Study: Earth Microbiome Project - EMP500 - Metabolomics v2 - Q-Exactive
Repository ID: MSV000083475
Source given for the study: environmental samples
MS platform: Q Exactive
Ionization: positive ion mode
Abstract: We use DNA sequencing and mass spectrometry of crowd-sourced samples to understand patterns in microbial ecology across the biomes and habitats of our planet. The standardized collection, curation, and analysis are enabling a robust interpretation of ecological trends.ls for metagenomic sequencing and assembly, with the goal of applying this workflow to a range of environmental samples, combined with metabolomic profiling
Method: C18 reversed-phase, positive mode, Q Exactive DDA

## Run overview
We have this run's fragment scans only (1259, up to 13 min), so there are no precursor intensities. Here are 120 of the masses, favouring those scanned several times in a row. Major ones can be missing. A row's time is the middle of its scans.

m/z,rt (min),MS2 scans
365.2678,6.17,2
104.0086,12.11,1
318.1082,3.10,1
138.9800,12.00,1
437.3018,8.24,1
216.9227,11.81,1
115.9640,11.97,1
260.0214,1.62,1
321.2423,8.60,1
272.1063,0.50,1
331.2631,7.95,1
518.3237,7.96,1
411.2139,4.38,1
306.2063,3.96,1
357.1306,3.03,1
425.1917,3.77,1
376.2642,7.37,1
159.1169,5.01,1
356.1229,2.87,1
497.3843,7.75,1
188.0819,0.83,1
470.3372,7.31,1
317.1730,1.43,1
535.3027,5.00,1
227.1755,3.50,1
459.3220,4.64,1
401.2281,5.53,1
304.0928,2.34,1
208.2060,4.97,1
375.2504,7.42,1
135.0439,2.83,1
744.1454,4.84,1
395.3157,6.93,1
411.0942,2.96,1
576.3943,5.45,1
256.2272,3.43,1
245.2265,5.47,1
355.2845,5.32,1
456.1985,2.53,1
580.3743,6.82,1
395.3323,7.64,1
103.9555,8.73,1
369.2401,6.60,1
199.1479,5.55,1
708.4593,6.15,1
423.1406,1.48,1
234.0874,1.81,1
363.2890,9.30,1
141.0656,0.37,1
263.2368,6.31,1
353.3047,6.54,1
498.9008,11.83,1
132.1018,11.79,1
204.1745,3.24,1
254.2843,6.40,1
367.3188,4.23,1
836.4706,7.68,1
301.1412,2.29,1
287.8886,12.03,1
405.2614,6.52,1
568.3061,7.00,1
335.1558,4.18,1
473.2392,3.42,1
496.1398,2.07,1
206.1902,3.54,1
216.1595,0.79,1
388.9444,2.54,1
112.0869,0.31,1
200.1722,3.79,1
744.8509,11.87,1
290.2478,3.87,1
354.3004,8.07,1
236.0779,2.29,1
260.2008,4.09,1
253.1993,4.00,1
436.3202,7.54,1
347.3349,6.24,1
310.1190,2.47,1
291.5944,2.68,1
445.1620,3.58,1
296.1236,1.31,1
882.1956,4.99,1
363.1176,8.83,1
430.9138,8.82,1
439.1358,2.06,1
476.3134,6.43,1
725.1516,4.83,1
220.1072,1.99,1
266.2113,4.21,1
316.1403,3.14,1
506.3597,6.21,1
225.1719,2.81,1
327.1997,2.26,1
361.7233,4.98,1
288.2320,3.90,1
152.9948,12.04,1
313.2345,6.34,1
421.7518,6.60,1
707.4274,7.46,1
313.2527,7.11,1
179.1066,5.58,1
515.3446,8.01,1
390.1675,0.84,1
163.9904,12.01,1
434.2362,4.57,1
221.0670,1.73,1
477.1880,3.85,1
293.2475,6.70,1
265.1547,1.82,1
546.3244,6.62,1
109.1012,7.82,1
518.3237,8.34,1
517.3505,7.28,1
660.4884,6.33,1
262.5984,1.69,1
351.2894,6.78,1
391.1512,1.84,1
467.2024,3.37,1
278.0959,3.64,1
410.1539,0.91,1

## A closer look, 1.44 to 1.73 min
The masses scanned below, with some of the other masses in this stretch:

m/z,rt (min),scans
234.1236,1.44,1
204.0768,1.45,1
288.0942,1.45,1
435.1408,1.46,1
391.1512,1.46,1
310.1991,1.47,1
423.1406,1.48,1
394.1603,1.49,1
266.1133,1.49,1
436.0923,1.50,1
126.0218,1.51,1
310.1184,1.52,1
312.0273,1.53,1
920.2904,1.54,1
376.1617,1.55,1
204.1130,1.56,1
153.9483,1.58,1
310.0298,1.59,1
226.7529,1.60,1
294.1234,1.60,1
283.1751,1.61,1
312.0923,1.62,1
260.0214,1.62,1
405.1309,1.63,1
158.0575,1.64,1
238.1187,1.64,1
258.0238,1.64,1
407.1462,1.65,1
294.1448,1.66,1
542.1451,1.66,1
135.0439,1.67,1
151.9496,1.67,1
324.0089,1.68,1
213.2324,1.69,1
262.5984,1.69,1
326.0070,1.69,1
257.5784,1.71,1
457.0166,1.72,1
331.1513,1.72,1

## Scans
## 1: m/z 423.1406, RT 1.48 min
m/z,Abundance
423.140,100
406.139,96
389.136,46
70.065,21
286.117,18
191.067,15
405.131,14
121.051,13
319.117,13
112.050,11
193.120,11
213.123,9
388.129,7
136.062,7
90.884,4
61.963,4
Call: Low-mass fragments fit 136.062 C5H6N5+, 121.051 C5H5N4+, 112.050 C4H6N3O+, 70.065 C4H8N+. Often a marker: 70.065 (proline immonium); isomers are possible. Candidate ion formulas, none certain: C20H19N6O5+, score 0.14. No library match.

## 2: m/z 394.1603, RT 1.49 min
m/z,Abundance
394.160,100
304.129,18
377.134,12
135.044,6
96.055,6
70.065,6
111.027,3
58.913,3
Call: Losses from the precursor: NH3 to 377.134. Candidate ion formulas, none certain: C18H24N3O7+, score 0.79. If C18H24N3O7+: fragment formulas: 377.134 C18H21N2O7+, 304.129 C15H18N3O4+, 135.044 C8H7O2+, 96.055 C4H6N3+, 70.065 C4H8N+. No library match.

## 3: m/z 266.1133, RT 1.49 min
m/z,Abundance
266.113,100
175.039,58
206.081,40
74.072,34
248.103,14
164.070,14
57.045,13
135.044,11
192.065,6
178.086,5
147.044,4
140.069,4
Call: C12H16N3O4+; most likely C12H15N3O4 as [M+H]+. No structure assigned. (p = 0.95).
Annotated peaks: 57.045 C2H5N2+; 135.044 C8H7O2+; 147.044 C9H7O2+; 164.070 C9H10NO2+; 175.039 C10H7O3+ loss of C2H9N3O; 178.086 C10H12NO2+ loss of C2H4N2O2; 192.065 C10H10NO3+ loss of C2H6N2O; 206.081 C11H12NO3+ loss of CH4N2O; 248.103 C12H14N3O3+ loss of H2O; 266.113 precursor

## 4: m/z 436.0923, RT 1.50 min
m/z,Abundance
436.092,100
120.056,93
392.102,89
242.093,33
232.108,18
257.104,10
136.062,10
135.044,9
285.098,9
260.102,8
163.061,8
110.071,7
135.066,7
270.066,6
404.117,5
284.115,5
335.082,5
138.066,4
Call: Losses from the precursor: CO2 to 392.102. Low-mass fragments fit 136.062 C5H6N5+, 135.066 C6H7N4+, 120.056 C6H6N3+, 110.071 C5H8N3+. Candidate ion formulas, none certain: C17H18N5O7S+, score 0.48. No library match.

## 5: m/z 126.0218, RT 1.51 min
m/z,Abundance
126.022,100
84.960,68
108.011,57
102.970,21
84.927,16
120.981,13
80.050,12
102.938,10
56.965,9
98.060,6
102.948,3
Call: The ion is C2H8NO3S+.

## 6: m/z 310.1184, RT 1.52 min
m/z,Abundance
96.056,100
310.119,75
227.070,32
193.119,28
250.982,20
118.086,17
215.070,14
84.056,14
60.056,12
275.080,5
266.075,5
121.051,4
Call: Candidate ion formulas, none certain: C17H16N3O3+, score 0.78. If right, neutral C17H15N3O3, [M+H]+. If C17H16N3O3+: assigned product ions: 227.070 C14H11O3+, 215.070 C13H11O3+, 96.056 C4H6N3+, 84.056 C3H6N3+. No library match.

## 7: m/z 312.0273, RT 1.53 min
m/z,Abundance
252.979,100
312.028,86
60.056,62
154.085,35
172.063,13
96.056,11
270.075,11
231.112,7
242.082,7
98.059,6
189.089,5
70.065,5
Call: Low-mass fragments fit 96.056 C4H6N3+, 70.065 C4H8N+. No formula scored well. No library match.

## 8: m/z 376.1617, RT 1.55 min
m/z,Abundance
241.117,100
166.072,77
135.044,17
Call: Candidate ion formulas, none certain: C17H22N5O5+, score 0.71. If right, neutral C17H21N5O5, [M+H]+. If C17H22N5O5+: fragments: 166.072 C6H8N5O+, 135.044 C8H7O2+. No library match.

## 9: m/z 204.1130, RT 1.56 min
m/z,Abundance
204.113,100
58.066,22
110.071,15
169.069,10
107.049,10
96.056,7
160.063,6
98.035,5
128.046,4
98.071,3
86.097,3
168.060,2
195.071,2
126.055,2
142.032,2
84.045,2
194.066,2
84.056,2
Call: Ion formula probably C11H14N3O+. (p = 0.81).
Annotated peaks: 58.066 C3H8N+; 84.045 C4H6NO+; 84.056 C3H6N3+; 96.056 C4H6N3+; 98.035 C3H4N3O+; 98.071 C4H8N3+; 107.049 C7H7O+ loss of C4H7N3; 110.071 C5H8N3+ loss of C6H6O; 160.063 C9H8N2O+•; 204.113 precursor

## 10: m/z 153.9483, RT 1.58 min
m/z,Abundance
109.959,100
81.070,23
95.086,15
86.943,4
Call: Likely inorganic or metal-containing ion. (p = 0.80)

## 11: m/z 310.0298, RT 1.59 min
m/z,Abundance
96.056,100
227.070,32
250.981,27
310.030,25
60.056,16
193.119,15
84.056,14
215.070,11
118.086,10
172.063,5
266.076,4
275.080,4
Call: C11H13BrN5O+; most likely C11H12BrN5O as [M+H]+. No structure assigned. A better scan would help confirm this. (p = 0.92).
Candidates for C11H12BrN5O [M+H]+, with the chance of each: Monobromoisophakellin, NC1=NC23CCCN2C(=O)c2[nH]cc(Br)c2C3N1 (0.24); monobromophakellin, NC1=NC23CCCN2C(=O)c2cc(Br)cn2C3N1 (0.04); not listed (0.72)
Annotated peaks: 84.056 C3H6N3+; 96.056 C4H6N3+; 250.981 C10H8BrN2O+ loss of CH5N3; 310.030 precursor

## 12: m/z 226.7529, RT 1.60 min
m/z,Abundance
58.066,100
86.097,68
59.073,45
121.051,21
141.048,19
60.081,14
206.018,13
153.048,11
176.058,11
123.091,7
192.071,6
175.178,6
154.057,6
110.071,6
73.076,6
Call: No formula scored well. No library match.

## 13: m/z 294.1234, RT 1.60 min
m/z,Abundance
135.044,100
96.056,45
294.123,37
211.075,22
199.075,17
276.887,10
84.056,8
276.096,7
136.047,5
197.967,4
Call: Candidate ion formulas, none certain: C17H16N3O2+, score 0.86. If right, neutral C17H15N3O2, [M+H]+. If C17H16N3O2+: peaks explained: 211.075 C14H11O2+, 199.075 C13H11O2+, 135.044 C8H7O2+, 96.056 C4H6N3+, 84.056 C3H6N3+. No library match.

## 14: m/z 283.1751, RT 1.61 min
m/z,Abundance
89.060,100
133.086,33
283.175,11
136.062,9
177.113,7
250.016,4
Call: Likely Hexaethylene glycol, OCCOCCOCCOCCOCCOCCO or a close isomer (C12H26O7, [M+H]+). (p = 0.79). Class: Organooxygen compounds.
Candidates for C12H26O7 [M+H]+, with the chance of each: Hexaethylene glycol, OCCOCCOCCOCCOCCOCCO (0.41); not listed (0.59)
Annotated peaks: 89.060 C4H9O2+; 133.086 C6H13O3+; 177.113 C8H17O4+; 283.175 precursor

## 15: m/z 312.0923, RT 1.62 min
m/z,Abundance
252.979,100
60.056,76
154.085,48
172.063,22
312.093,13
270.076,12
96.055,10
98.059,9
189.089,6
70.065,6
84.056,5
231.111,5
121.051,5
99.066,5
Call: Low-mass fragments fit 96.055 C4H6N3+, 84.056 C3H6N3+, 70.065 C4H8N+. No formula scored well. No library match.

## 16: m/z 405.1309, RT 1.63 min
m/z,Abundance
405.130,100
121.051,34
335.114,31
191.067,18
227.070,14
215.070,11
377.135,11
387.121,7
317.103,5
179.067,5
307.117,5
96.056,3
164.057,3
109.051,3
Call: Losses from the precursor: H2O to 387.121. Low-mass fragments fit 164.057 C6H6N5O+, 121.051 C5H5N4+, 109.051 C4H5N4+, 96.056 C4H6N3+. No formula scored well. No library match.

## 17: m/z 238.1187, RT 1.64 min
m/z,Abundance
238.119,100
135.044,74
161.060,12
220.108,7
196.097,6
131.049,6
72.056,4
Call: C11H16N3O3+; most likely C11H15N3O3 as [M+H]+. No structure assigned. (p = 0.99). Class: Benzodioxoles.
Candidates for C11H15N3O3 [M+H]+, with the chance of each: NC(N)=NCC(O)Cc1ccc2c(c1)OCO2 (in silico) (0.13); not listed (0.87)
Annotated peaks: 131.049 C9H7O+; 135.044 C8H7O2+; 161.060 C10H9O2+ loss of CH7N3O; 196.097 C10H14NO3+ loss of CH2N2; 220.108 C11H14N3O2+ loss of H2O; 238.119 precursor

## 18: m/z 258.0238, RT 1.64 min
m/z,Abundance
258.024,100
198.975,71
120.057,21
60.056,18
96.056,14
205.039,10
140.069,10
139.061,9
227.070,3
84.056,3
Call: Candidate ion formulas, none certain: C9H13BrN3O+, score 0.69; C9H8NO8+, score 0.10. If C9H13BrN3O+: assigned product ions: 198.975 C8H8BrO+, 96.056 C4H6N3+, 84.056 C3H6N3+. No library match.

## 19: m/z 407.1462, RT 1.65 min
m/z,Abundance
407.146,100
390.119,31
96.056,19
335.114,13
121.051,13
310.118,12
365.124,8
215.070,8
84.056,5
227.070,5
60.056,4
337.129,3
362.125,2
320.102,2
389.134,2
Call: Losses from the precursor: NH3 to 390.119. Candidate ion formulas, none certain: C20H19N6O4+, score 0.75. If right, neutral C20H18N6O4, [M+H]+. If C20H19N6O4+: fragments: 390.119 C20H16N5O4+, 389.134 C20H17N6O3+, 365.124 C19H17N4O4+, 362.125 C19H16N5O3+, 337.129 C18H17N4O3+, 335.114 C18H15N4O3+, 320.102 C18H14N3O3+, 310.118 C17H16N3O3+, 227.070 C14H11O3+, 215.070 C13H11O3+, 121.051 C5H5N4+, 96.056 C4H6N3+, 84.056 C3H6N3+. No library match.

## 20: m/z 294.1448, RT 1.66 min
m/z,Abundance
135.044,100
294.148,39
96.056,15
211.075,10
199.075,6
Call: Ion formula probably C14H20N3O4+. (p = 0.61).
Annotated peaks: 96.056 C4H6N3+; 135.044 C8H7O2+; 199.075 C13H11O2+; 294.148 precursor

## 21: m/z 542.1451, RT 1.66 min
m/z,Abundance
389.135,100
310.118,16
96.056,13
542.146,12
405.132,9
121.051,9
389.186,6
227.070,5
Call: Low-mass fragments fit 121.051 C5H5N4+, 96.056 C4H6N3+. Candidate ion formulas, none certain: C23H24N7O7S+, score 0.08. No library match.

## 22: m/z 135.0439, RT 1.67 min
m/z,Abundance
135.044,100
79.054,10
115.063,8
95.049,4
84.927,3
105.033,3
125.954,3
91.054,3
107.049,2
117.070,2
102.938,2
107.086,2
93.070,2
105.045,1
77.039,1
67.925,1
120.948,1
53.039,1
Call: Ion formula probably C8H7O2+. The call may need more than this one scan.

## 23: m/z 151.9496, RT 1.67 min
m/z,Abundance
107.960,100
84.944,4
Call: Likely inorganic or metal-containing ion. (p = 0.80)

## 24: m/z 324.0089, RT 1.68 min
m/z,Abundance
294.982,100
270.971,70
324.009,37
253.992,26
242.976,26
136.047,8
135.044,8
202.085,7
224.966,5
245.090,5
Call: C11H11BrN5O2+; most likely C11H10BrN5O2 as [M+H]+. No structure assigned. (p = 0.97). Class: Pyrroloazepines.
Candidates for C11H10BrN5O2 [M+H]+, with the chance of each: 10Z-Hymenialdisine, NC1=NC(=O)C(=C2CCNC(=O)c3[nH]c(Br)cc32)N1 (0.39); Nc1nc(O)c(C2=CCNC(=O)c3[nH]cc(Br)c32)[nH]1 (0.12); not listed (0.49)
Annotated peaks: 135.044 C8H7O2+; 224.966 C8H6BrN2O+ loss of C3H5N3O; 242.976 C8H8BrN2O2+ loss of C3H3N3; 253.992 C9H9BrN3O+ loss of C2H2N2O; 294.982 C10H8BrN4O2+ loss of CH3N; 324.009 precursor

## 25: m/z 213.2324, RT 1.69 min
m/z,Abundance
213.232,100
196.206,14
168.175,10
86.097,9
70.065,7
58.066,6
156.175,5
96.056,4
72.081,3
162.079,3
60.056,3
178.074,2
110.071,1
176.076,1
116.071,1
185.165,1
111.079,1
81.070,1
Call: Tentatively CCCCCC=CCCCNCCCN or a related isomer (C13H28N2, [M+H]+). (p = 0.54).
Annotated peaks: 58.066 C3H8N+; 70.065 C4H8N+; 72.081 C4H10N+; 81.070 C6H9+; 86.097 C5H12N+; 156.175 C10H22N+ loss of C3H7N; 168.175 C11H22N+ loss of C2H7N; 196.206 C13H26N+ loss of NH3; 213.232 precursor

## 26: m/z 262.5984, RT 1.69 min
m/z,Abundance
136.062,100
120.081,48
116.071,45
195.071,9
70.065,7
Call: No formula scored well. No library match.

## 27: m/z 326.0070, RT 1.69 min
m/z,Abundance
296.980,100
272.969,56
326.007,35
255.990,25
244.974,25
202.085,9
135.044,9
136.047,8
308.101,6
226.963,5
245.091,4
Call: Candidate ion formulas, none certain: C11H8N3O7S+, score 0.37. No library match.

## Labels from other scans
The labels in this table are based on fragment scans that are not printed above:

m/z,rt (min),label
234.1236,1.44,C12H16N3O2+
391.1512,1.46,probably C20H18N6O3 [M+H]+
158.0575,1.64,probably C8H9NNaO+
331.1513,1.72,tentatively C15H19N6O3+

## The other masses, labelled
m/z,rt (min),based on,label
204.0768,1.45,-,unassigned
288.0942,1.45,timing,probably [M+Na]+ of the molecule that gives 266.1133 (C12H15N3O4)
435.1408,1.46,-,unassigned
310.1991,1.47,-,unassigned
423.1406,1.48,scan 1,unassigned
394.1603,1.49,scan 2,unassigned
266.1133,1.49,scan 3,probably C12H15N3O4 [M+H]+
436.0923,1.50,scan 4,unassigned
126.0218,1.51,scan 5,probably C2H8NO3S+
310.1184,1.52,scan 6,unassigned
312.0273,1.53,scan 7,unassigned
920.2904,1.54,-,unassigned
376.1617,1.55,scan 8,unassigned
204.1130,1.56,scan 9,tentatively C11H14N3O+
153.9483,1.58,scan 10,probably an inorganic or metal-containing ion
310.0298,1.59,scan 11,probably C11H12BrN5O [M+H]+
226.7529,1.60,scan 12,unassigned
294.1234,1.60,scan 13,unassigned
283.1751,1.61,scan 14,"likely Hexaethylene glycol or an isomer, C12H26O7 [M+H]+, usually a lab contaminant"
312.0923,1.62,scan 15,unassigned
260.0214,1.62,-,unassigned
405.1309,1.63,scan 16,unassigned
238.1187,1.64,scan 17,probably C11H15N3O3 [M+H]+
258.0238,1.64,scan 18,unassigned
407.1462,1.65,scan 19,unassigned
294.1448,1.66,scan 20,tentatively C14H20N3O4+
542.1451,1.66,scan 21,unassigned
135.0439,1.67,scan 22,tentatively C8H7O2+
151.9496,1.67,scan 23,probably an inorganic or metal-containing ion
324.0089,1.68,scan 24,probably C11H10BrN5O2 [M+H]+
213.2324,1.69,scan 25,"tentatively CCCCCC=CCCCNCCCN or an isomer, C13H28N2 [M+H]+"
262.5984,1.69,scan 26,unassigned
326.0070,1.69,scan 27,unassigned
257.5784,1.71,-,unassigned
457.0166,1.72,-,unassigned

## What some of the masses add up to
- At 1.49 min, 2 masses probably come from one molecule, C12H15N3O4: 266.1133 [M+H]+ and 288.0942 [M+Na]+.